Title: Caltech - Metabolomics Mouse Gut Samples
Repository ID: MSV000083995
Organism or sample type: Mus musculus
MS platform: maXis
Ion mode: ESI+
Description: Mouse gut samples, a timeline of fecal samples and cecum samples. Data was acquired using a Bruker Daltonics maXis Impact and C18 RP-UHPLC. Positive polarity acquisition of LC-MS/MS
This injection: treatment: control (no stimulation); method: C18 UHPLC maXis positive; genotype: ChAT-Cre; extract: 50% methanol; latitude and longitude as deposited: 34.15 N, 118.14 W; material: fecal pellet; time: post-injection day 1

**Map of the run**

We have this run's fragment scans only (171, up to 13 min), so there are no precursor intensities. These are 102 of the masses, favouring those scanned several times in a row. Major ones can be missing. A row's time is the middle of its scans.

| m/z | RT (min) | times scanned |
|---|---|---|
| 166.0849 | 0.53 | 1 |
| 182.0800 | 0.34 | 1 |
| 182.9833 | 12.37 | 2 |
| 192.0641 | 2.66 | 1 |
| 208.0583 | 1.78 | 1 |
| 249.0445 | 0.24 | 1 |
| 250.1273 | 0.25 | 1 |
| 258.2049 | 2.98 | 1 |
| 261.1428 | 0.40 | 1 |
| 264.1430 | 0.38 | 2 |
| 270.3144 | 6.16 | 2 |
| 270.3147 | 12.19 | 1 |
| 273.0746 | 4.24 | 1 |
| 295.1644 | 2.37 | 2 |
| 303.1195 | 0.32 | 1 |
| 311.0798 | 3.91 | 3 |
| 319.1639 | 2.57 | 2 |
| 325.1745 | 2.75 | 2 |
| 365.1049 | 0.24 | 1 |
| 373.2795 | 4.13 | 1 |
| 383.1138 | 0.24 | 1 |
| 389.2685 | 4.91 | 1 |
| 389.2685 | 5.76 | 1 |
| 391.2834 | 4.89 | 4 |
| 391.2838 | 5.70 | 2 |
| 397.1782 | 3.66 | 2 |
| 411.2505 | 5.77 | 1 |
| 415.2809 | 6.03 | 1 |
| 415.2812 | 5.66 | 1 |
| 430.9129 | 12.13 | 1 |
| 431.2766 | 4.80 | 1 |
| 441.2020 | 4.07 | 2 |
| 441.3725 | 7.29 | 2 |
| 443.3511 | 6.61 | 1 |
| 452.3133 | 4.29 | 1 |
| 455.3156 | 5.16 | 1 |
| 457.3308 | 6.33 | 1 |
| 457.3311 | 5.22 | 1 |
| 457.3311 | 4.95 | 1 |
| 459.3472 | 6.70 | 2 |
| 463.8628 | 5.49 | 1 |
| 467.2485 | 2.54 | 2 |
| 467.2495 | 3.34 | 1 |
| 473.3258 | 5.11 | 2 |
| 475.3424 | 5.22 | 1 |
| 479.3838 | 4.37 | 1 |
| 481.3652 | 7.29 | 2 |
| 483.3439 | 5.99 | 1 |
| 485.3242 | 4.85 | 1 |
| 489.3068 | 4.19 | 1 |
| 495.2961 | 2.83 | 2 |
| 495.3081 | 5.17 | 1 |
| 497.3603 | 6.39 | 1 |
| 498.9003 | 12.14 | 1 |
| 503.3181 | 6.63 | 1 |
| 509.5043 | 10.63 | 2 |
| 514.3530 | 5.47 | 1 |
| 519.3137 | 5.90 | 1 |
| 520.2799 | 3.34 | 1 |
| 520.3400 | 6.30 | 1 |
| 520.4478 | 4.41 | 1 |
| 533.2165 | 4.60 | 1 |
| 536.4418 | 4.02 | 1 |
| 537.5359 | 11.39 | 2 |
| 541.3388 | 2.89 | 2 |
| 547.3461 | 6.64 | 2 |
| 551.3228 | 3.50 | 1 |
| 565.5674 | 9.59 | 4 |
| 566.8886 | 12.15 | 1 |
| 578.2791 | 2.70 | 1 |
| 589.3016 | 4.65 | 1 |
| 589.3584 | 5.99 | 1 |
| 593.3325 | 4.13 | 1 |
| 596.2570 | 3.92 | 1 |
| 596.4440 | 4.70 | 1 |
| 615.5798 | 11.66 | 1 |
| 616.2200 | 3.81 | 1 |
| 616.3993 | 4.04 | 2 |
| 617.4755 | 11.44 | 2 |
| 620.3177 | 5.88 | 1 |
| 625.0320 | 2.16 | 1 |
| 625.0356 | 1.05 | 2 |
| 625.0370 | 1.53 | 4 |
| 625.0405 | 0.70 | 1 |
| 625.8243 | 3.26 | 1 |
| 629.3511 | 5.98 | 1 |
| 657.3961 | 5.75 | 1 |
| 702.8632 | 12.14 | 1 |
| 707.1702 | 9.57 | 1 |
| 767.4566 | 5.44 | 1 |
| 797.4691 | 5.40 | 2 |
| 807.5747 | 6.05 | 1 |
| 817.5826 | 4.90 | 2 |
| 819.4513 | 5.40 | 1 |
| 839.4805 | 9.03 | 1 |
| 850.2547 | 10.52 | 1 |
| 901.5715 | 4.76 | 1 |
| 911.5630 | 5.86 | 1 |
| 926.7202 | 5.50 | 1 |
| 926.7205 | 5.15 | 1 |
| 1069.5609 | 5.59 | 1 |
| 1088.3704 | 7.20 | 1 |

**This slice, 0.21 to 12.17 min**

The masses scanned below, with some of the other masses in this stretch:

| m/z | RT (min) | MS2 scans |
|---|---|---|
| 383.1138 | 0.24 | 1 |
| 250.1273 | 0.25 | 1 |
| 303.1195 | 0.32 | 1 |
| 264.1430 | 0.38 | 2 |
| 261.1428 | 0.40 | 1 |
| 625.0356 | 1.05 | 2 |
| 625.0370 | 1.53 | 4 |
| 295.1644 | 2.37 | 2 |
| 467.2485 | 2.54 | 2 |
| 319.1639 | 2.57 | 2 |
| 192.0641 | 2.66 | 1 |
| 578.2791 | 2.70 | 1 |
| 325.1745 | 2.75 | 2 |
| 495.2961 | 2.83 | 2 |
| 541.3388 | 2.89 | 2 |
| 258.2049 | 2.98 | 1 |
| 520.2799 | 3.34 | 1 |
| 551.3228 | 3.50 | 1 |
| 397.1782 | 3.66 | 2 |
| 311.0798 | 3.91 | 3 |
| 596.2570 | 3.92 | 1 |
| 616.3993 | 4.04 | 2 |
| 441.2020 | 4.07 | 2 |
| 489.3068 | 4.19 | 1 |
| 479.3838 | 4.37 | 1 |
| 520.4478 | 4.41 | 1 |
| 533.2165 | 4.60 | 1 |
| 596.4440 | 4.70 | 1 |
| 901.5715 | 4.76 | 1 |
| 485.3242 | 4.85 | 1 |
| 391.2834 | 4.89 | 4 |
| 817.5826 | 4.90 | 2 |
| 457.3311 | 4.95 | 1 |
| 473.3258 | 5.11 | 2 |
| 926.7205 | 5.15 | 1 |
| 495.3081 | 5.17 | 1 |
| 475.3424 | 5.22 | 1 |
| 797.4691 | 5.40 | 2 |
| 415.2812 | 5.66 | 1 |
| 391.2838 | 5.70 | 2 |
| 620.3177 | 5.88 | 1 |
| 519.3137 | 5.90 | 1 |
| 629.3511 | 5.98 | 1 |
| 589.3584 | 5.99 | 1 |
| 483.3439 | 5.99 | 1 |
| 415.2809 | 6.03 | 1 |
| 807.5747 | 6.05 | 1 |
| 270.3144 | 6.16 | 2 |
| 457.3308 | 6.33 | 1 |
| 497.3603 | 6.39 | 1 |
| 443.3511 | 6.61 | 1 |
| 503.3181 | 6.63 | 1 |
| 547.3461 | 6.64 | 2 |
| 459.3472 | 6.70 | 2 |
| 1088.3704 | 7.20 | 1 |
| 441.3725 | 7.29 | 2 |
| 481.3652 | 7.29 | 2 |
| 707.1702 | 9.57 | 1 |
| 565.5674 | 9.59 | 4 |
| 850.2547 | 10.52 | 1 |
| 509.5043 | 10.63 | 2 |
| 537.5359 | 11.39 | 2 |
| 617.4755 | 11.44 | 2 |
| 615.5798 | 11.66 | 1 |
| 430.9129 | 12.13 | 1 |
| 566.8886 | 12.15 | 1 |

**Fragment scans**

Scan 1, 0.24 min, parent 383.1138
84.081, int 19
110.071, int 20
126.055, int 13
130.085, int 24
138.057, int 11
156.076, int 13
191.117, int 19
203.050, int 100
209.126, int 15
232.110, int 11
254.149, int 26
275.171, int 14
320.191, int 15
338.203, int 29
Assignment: Losses from the precursor: C6H12O6 to 203.050. By mass alone: 126.055 C6H8NO2+, 84.081 C5H10N+. Often a marker: 84.081 (lysine or pipecolate immonium); isomers are possible.

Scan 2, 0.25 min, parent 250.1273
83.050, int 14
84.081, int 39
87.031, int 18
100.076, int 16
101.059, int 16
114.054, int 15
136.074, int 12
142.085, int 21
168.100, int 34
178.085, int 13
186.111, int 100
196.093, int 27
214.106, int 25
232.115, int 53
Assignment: C10H20NO6+; most likely C10H19NO6 as [M+H]+. No structure assigned. Class: Carboxylic acids and derivatives.
Chance of each structure for C10H19NO6 [M+H]+: 0.10 CC(C)C(NCC(=O)C(O)C(O)CO)C(=O)O | 0.06 CC(C)C(NCC1(O)OCC(O)C1O)C(=O)O (in silico) | 0.03 CC(C)C(NC(C=O)C(O)C(O)CO)C(=O)O (in silico) | 0.81 not listed
Peaks: 83.050 C5H7O+ | 84.081 C5H10N+ | 100.076 C5H10NO+ | 101.059 C5H9O2+ | 114.054 C5H8NO2+ | 136.074 C8H10NO+ | 142.085 C7H12NO2+ | 168.100 C9H14NO2+ | 178.085 C10H12NO2+ | 186.111 C9H16NO3+ (loss of CH2O2 + H2O) | 214.106 C10H16NO4+ (loss of 2 H2O) | 232.115 C10H18NO5+ (loss of H2O)

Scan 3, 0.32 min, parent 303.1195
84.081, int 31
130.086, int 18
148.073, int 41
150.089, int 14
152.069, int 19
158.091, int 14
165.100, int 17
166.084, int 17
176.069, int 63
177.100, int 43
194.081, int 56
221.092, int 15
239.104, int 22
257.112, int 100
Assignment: The ion is C12H19N2O7+. Class: Carboxylic acids and derivatives.
Chance of each structure for C12H18N2O7 [M+H]+: 0.05 NC(CCCCN1C(=O)CC(O)(CC(=O)O)C1=O)C(=O)O | 0.04 6-amino-4-(2-amino-2-carboxyethyl)-5-oxonon-3-enedioic acid, NC(CC(=CCC(=O)O)C(=O)C(N)CCC(=O)O)C(=O)O | 0.04 NC(CCCCNC(=O)CC(=CC(=O)O)C(=O)O)C(=O)O (in silico) | 0.03 NC(CCCCNC(=O)C(=CC(=O)O)CC(=O)O)C(=O)O (in silico) | 0.84 not listed
Peaks: 84.081 C5H10N+ | 130.086 C6H12NO2+ | 152.069 C8H10NO2+ | 165.100 C9H13N2O+ | 166.084 C9H12NO2+ | 176.069 C10H10NO2+ | 177.100 C10H13N2O+ | 221.092 C11H13N2O3+ | 257.112 C11H17N2O5+ (loss of CH2O2)

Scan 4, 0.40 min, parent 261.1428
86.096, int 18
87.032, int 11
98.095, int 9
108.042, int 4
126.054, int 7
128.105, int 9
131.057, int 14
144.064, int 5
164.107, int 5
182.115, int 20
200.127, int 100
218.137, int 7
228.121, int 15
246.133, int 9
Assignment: Ion formula probably C11H21N2O5+.
Peaks: 86.096 C5H12N+ | 98.095 C6H12N+ | 126.054 C6H8NO2+ | 144.064 C6H10NO3+ | 182.115 C10H16NO2+ (loss of CH5NO3) | 200.127 C10H18NO3+ (loss of CH3NO2) | 218.137 C10H20NO4+ (loss of HNCO)

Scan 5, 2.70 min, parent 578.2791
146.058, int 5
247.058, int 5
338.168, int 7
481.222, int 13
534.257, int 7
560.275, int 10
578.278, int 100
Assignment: C25H41N5NaO9+; most likely C25H41N5O9 as [M+Na]+. No structure assigned. Another ion of the same compound would help confirm this.
Peaks: 481.222 C20H34N4NaO8+ (loss of C5H7NO) | 578.278 C25H41N5NaO9+ (precursor)

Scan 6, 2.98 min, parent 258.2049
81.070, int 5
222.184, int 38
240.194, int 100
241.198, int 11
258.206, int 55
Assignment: C14H28NO3+; most likely C14H27NO3 as [M+H]+. No structure assigned.
Chance of each structure for C14H27NO3 [M+H]+: 0.21 CC1NC(CCCCCCCC(=O)O)CCC1O | 0.79 not listed
Peaks: 81.070 C6H9+ | 222.184 C14H24NO+ (loss of 2 H2O) | 240.194 C14H26NO2+ (loss of H2O) | 258.206 C14H28NO3+ (precursor)

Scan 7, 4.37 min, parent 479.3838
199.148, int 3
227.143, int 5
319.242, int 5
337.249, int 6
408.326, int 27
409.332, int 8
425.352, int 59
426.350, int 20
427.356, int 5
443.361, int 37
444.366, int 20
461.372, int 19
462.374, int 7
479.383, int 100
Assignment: [M+H]+ of C28H50N2O4: Putrescine-CA, CC(CCC(=O)NCCCCN)C1CCC2C3C(O)CC4CC(O)CCC4(C)C3CC(O)C12C, or an isomer much like it. Class: Steroids and steroid derivatives.
Chance of each structure for C28H50N2O4 [M+H]+: 0.49 Putrescine-CA, CC(CCC(=O)NCCCCN)C1CCC2C3C(O)CC4CC(O)CCC4(C)C3CC(O)C12C | 0.03 CC(CCC(=O)NCCCCN)C1CCC2C3C(O)C(O)C4CC(O)CCC4(C)C3CCC12C (in silico) | 0.48 not listed
Peaks: 227.143 C16H19O+ | 337.249 C19H33N2O3+ | 408.326 C28H42NO+ | 425.352 C28H45N2O+ (loss of 3 H2O) | 443.361 C28H47N2O2+ (loss of 2 H2O) | 444.366 C28H48N2O2+• | 461.372 C28H49N2O3+ (loss of H2O) | 479.383 C28H51N2O4+ (precursor)

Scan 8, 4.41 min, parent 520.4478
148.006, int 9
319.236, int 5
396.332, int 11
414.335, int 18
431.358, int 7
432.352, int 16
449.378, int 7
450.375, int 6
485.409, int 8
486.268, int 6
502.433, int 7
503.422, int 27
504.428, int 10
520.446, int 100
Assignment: Losses from the precursor: H2O to 502.433, H2O + NH3 to 485.409.

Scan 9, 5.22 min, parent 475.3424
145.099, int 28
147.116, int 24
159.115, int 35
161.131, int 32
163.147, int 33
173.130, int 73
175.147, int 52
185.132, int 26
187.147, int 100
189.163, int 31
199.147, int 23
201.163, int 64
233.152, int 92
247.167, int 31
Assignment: C29H47O5+; most likely C29H46O5 as [M+H]+. No structure assigned. Class: Prenol lipids.
Peaks: 145.099 C11H13+ | 147.116 C11H15+ | 159.115 C12H15+ | 161.131 C12H17+ | 163.147 C12H19+ | 175.147 C13H19+ | 185.132 C14H17+ | 187.147 C14H19+ | 189.163 C14H21+ | 199.147 C15H19+ | 201.163 C15H21+ | 233.152 C15H21O2+ | 247.167 C16H23O2+

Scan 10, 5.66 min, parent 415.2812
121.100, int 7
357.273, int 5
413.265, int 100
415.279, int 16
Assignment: The ion is C24H40NaO4+. A better scan would help confirm this.

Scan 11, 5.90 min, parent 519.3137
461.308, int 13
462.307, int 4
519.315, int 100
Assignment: Tentatively CCCCCCCCOCCOCCOCCOCCOCCOCCOCCOCC(=O)O (C24H48O10, [M+Na]+). Class: Carboxylic acids and derivatives.
Chance of each structure for C24H48O10 [M+Na]+: 0.60 CCCCCCCCOCCOCCOCCOCCOCCOCCOCCOCC(=O)O | 0.40 not listed

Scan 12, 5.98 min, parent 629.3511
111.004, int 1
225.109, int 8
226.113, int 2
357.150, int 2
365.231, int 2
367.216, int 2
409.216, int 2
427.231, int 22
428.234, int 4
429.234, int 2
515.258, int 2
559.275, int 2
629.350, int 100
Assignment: Ion formula probably C30H54NaO12+.
Peaks: 225.109 C10H18NaO4+ | 365.231 C21H33O5+ | 409.216 C20H34NaO7+ | 427.231 C22H35O8+ | 629.350 C30H54NaO12+ (precursor)

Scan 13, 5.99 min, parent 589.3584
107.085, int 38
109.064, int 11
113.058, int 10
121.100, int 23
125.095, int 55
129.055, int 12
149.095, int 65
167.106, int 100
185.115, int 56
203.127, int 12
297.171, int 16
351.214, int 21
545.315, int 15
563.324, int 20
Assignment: By mass alone: 121.100 C9H13+, 107.085 C8H11+.

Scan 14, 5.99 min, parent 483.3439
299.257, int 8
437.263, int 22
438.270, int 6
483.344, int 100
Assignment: The ion is C29H48NaO4+. Another ion of the same compound would help confirm this.

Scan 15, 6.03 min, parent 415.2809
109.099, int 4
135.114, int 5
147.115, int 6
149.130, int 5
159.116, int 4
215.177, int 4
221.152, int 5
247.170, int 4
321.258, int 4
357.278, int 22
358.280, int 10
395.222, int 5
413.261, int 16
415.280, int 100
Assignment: The ion is C24H40NaO4+. Class: Steroids and steroid derivatives.
Peaks: 109.099 C8H13+ | 147.115 C11H15+ | 149.130 C11H17+ | 159.116 C12H15+ | 215.177 C16H23+ | 221.152 C14H21O2+ | 321.258 C24H33+ | 357.278 C24H37O2+ | 415.280 C24H40NaO4+ (precursor)

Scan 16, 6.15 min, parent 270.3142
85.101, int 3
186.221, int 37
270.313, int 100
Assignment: The ion is C18H40N+. Class: Organonitrogen compounds.
Peaks: 85.101 C6H13+ | 186.221 C12H28N+ (loss of C6H12) | 270.313 C18H40N+ (precursor)

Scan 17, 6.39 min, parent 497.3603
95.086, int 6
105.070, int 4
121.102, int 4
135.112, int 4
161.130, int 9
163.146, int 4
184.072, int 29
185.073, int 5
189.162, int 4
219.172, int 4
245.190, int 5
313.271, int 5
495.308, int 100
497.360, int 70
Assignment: Ion formula probably C32H49O4+. The call may need more than this one scan.

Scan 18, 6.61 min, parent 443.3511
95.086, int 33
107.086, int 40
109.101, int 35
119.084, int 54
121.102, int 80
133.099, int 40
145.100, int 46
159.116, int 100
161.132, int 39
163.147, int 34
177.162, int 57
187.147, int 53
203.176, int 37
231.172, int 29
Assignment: The ion is C29H47O3+.
Peaks: 95.086 C7H11+ | 107.086 C8H11+ | 109.101 C8H13+ | 119.084 C9H11+ | 145.100 C11H13+ | 159.116 C12H15+ | 161.132 C12H17+ | 163.147 C12H19+ | 177.162 C13H21+ | 187.147 C14H19+ | 231.172 C16H23O+

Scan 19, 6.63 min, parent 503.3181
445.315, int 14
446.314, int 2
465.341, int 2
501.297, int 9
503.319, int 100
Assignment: Ion formula probably C24H48NaO9+. A better scan would help confirm this.

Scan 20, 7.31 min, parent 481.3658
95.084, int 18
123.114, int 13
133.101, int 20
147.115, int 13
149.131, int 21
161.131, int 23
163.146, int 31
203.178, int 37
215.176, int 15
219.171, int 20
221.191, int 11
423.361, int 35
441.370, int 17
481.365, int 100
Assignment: C30H50NaO3+; most likely C30H50O3 as [M+Na]+. No structure assigned. A better scan would help confirm this.
Peaks: 95.084 C7H11+ | 133.101 C10H13+ | 147.115 C11H15+ | 149.131 C11H17+ | 161.131 C12H17+ | 163.146 C12H19+ | 203.178 C15H23+ | 423.361 C30H47O+ | 481.365 C30H50NaO3+ (precursor)

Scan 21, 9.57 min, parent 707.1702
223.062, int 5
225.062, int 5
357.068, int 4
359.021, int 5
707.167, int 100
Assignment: Reads as siloxane background ion. A better scan would help confirm this.

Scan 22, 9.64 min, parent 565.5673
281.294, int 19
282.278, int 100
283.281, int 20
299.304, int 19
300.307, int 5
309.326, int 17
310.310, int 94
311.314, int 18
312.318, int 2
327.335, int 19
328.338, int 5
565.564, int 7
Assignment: [M+H]+ of C36H72N2O2; probably N-[2-(hexadecanoylamino)ethyl]octadecanamide, CCCCCCCCCCCCCCCCCC(=O)NCCNC(=O)CCCCCCCCCCCCCCC or a near isomer. Class: Fatty Acyls.
Peaks: 281.294 C18H37N2+ | 282.278 C18H36NO+ | 299.304 C18H39N2O+ | 309.326 C20H41N2+ | 310.310 C20H40NO+ | 327.335 C20H43N2O+ | 565.564 C36H73N2O2+ (precursor)

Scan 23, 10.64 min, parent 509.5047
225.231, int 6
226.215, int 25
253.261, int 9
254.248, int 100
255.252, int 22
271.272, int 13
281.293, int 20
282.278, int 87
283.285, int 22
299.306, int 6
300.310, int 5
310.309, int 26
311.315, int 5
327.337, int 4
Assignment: [M+H]+ of C32H64N2O2; a weak lead is N-[2-(tetradecanoylamino)ethyl]hexadecanamide, CCCCCCCCCCCCCCCC(=O)NCCNC(=O)CCCCCCCCCCCCC or something close to it. Class: Fatty Acyls.
Peaks: 225.231 C14H29N2+ | 226.215 C14H28NO+ | 253.261 C16H33N2+ | 254.248 C16H32NO+ | 271.272 C16H35N2O+ | 281.293 C18H37N2+ | 282.278 C18H36NO+ | 310.309 C20H40NO+ | 327.337 C20H43N2O+

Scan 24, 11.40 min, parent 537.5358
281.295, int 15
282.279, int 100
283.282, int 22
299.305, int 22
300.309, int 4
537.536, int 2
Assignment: [M+H]+ of C34H68N2O2; a weak lead is N-[2-(hexadecanoylamino)ethyl]hexadecanamide, CCCCCCCCCCCCCCCC(=O)NCCNC(=O)CCCCCCCCCCCCCCC or something close to it. Class: Fatty Acyls.
Peaks: 281.295 C18H37N2+ | 282.279 C18H36NO+ | 299.305 C18H39N2O+ | 537.536 C34H69N2O2+ (precursor)

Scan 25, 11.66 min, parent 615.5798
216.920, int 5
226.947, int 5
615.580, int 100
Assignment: Reads as inorganic or metal-containing ion. A better scan would help confirm this.

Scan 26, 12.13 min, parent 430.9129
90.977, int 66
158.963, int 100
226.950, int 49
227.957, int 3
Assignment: Reads as salt cluster ion.

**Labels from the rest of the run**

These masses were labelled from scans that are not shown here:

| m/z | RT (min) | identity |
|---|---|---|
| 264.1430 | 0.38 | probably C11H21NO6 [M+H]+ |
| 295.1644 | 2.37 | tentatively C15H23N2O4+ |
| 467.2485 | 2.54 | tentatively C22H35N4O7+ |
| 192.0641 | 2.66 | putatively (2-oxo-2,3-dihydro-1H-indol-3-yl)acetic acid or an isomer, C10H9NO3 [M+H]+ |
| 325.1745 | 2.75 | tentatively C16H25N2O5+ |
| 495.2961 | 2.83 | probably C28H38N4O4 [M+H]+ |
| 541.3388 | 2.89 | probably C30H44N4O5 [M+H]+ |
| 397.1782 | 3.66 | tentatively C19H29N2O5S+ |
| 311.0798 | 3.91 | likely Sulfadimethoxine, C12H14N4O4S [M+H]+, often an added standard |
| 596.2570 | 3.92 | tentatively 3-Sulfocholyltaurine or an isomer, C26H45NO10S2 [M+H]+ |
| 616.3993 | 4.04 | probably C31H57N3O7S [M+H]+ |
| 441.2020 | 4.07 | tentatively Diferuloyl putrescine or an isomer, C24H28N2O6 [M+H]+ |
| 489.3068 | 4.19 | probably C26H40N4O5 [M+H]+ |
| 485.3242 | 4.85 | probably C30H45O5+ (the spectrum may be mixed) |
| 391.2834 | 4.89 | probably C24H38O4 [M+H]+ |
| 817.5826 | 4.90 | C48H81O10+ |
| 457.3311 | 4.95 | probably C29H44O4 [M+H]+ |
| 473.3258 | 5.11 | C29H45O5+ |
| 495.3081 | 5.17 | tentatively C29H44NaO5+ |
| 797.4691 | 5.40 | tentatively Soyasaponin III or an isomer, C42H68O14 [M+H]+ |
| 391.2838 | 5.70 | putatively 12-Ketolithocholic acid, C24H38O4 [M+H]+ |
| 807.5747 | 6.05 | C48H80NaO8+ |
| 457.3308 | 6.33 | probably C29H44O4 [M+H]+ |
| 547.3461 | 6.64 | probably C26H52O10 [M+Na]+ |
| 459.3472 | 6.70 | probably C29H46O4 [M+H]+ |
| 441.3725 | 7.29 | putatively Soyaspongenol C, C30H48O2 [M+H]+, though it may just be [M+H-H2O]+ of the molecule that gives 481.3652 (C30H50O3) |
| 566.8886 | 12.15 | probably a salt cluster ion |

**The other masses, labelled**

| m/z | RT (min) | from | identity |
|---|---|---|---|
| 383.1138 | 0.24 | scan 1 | unassigned |
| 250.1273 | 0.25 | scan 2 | probably C10H19NO6 [M+H]+ |
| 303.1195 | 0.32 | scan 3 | C12H19N2O7+ |
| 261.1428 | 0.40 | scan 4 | tentatively C11H21N2O5+ |
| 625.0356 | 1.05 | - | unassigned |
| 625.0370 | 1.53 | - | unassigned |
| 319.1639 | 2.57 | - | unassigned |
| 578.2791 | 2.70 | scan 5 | probably C25H41N5O9 [M+Na]+ |
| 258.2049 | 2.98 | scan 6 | probably C14H27NO3 [M+H]+ |
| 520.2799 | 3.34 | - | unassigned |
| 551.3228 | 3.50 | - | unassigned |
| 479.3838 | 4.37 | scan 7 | Putrescine-CA or an isomer, C28H50N2O4 [M+H]+ |
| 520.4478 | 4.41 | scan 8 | unassigned |
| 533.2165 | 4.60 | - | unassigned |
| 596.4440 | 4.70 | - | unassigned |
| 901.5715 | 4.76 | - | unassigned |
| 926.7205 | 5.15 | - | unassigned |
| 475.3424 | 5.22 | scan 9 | probably C29H46O5 [M+H]+ |
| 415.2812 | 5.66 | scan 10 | probably C24H40NaO4+ |
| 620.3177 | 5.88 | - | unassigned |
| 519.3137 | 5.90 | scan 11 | tentatively CCCCCCCCOCCOCCOCCOCCOCCOCCOCCOCC(=O)O, C24H48O10 [M+Na]+, usually a lab contaminant |
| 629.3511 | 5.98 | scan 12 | tentatively C30H54NaO12+ |
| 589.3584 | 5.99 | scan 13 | unassigned |
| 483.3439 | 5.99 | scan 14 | probably C29H48NaO4+ |
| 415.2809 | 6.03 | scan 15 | C24H40NaO4+ |
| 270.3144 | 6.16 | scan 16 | C18H40N+ |
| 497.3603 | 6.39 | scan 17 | tentatively C32H49O4+ |
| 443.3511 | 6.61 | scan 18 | C29H47O3+ |
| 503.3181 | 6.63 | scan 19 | tentatively C24H48NaO9+ |
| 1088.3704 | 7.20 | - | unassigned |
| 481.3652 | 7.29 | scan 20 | probably C30H50O3 [M+Na]+ |
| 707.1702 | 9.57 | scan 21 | probably a siloxane background ion |
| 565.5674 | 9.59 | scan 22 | likely N-[2-(hexadecanoylamino)ethyl]octadecanamide or an isomer, C36H72N2O2 [M+H]+, usually a lab contaminant |
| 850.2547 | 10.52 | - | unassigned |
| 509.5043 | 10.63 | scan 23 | tentatively N-[2-(tetradecanoylamino)ethyl]hexadecanamide or an isomer, C32H64N2O2 [M+H]+, usually a lab contaminant |
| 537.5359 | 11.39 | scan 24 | tentatively N-[2-(hexadecanoylamino)ethyl]hexadecanamide or an isomer, C34H68N2O2 [M+H]+, usually a lab contaminant |
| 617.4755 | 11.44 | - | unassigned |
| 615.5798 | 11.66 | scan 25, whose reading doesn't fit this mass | unassigned |
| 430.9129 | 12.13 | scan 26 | probably a salt cluster ion |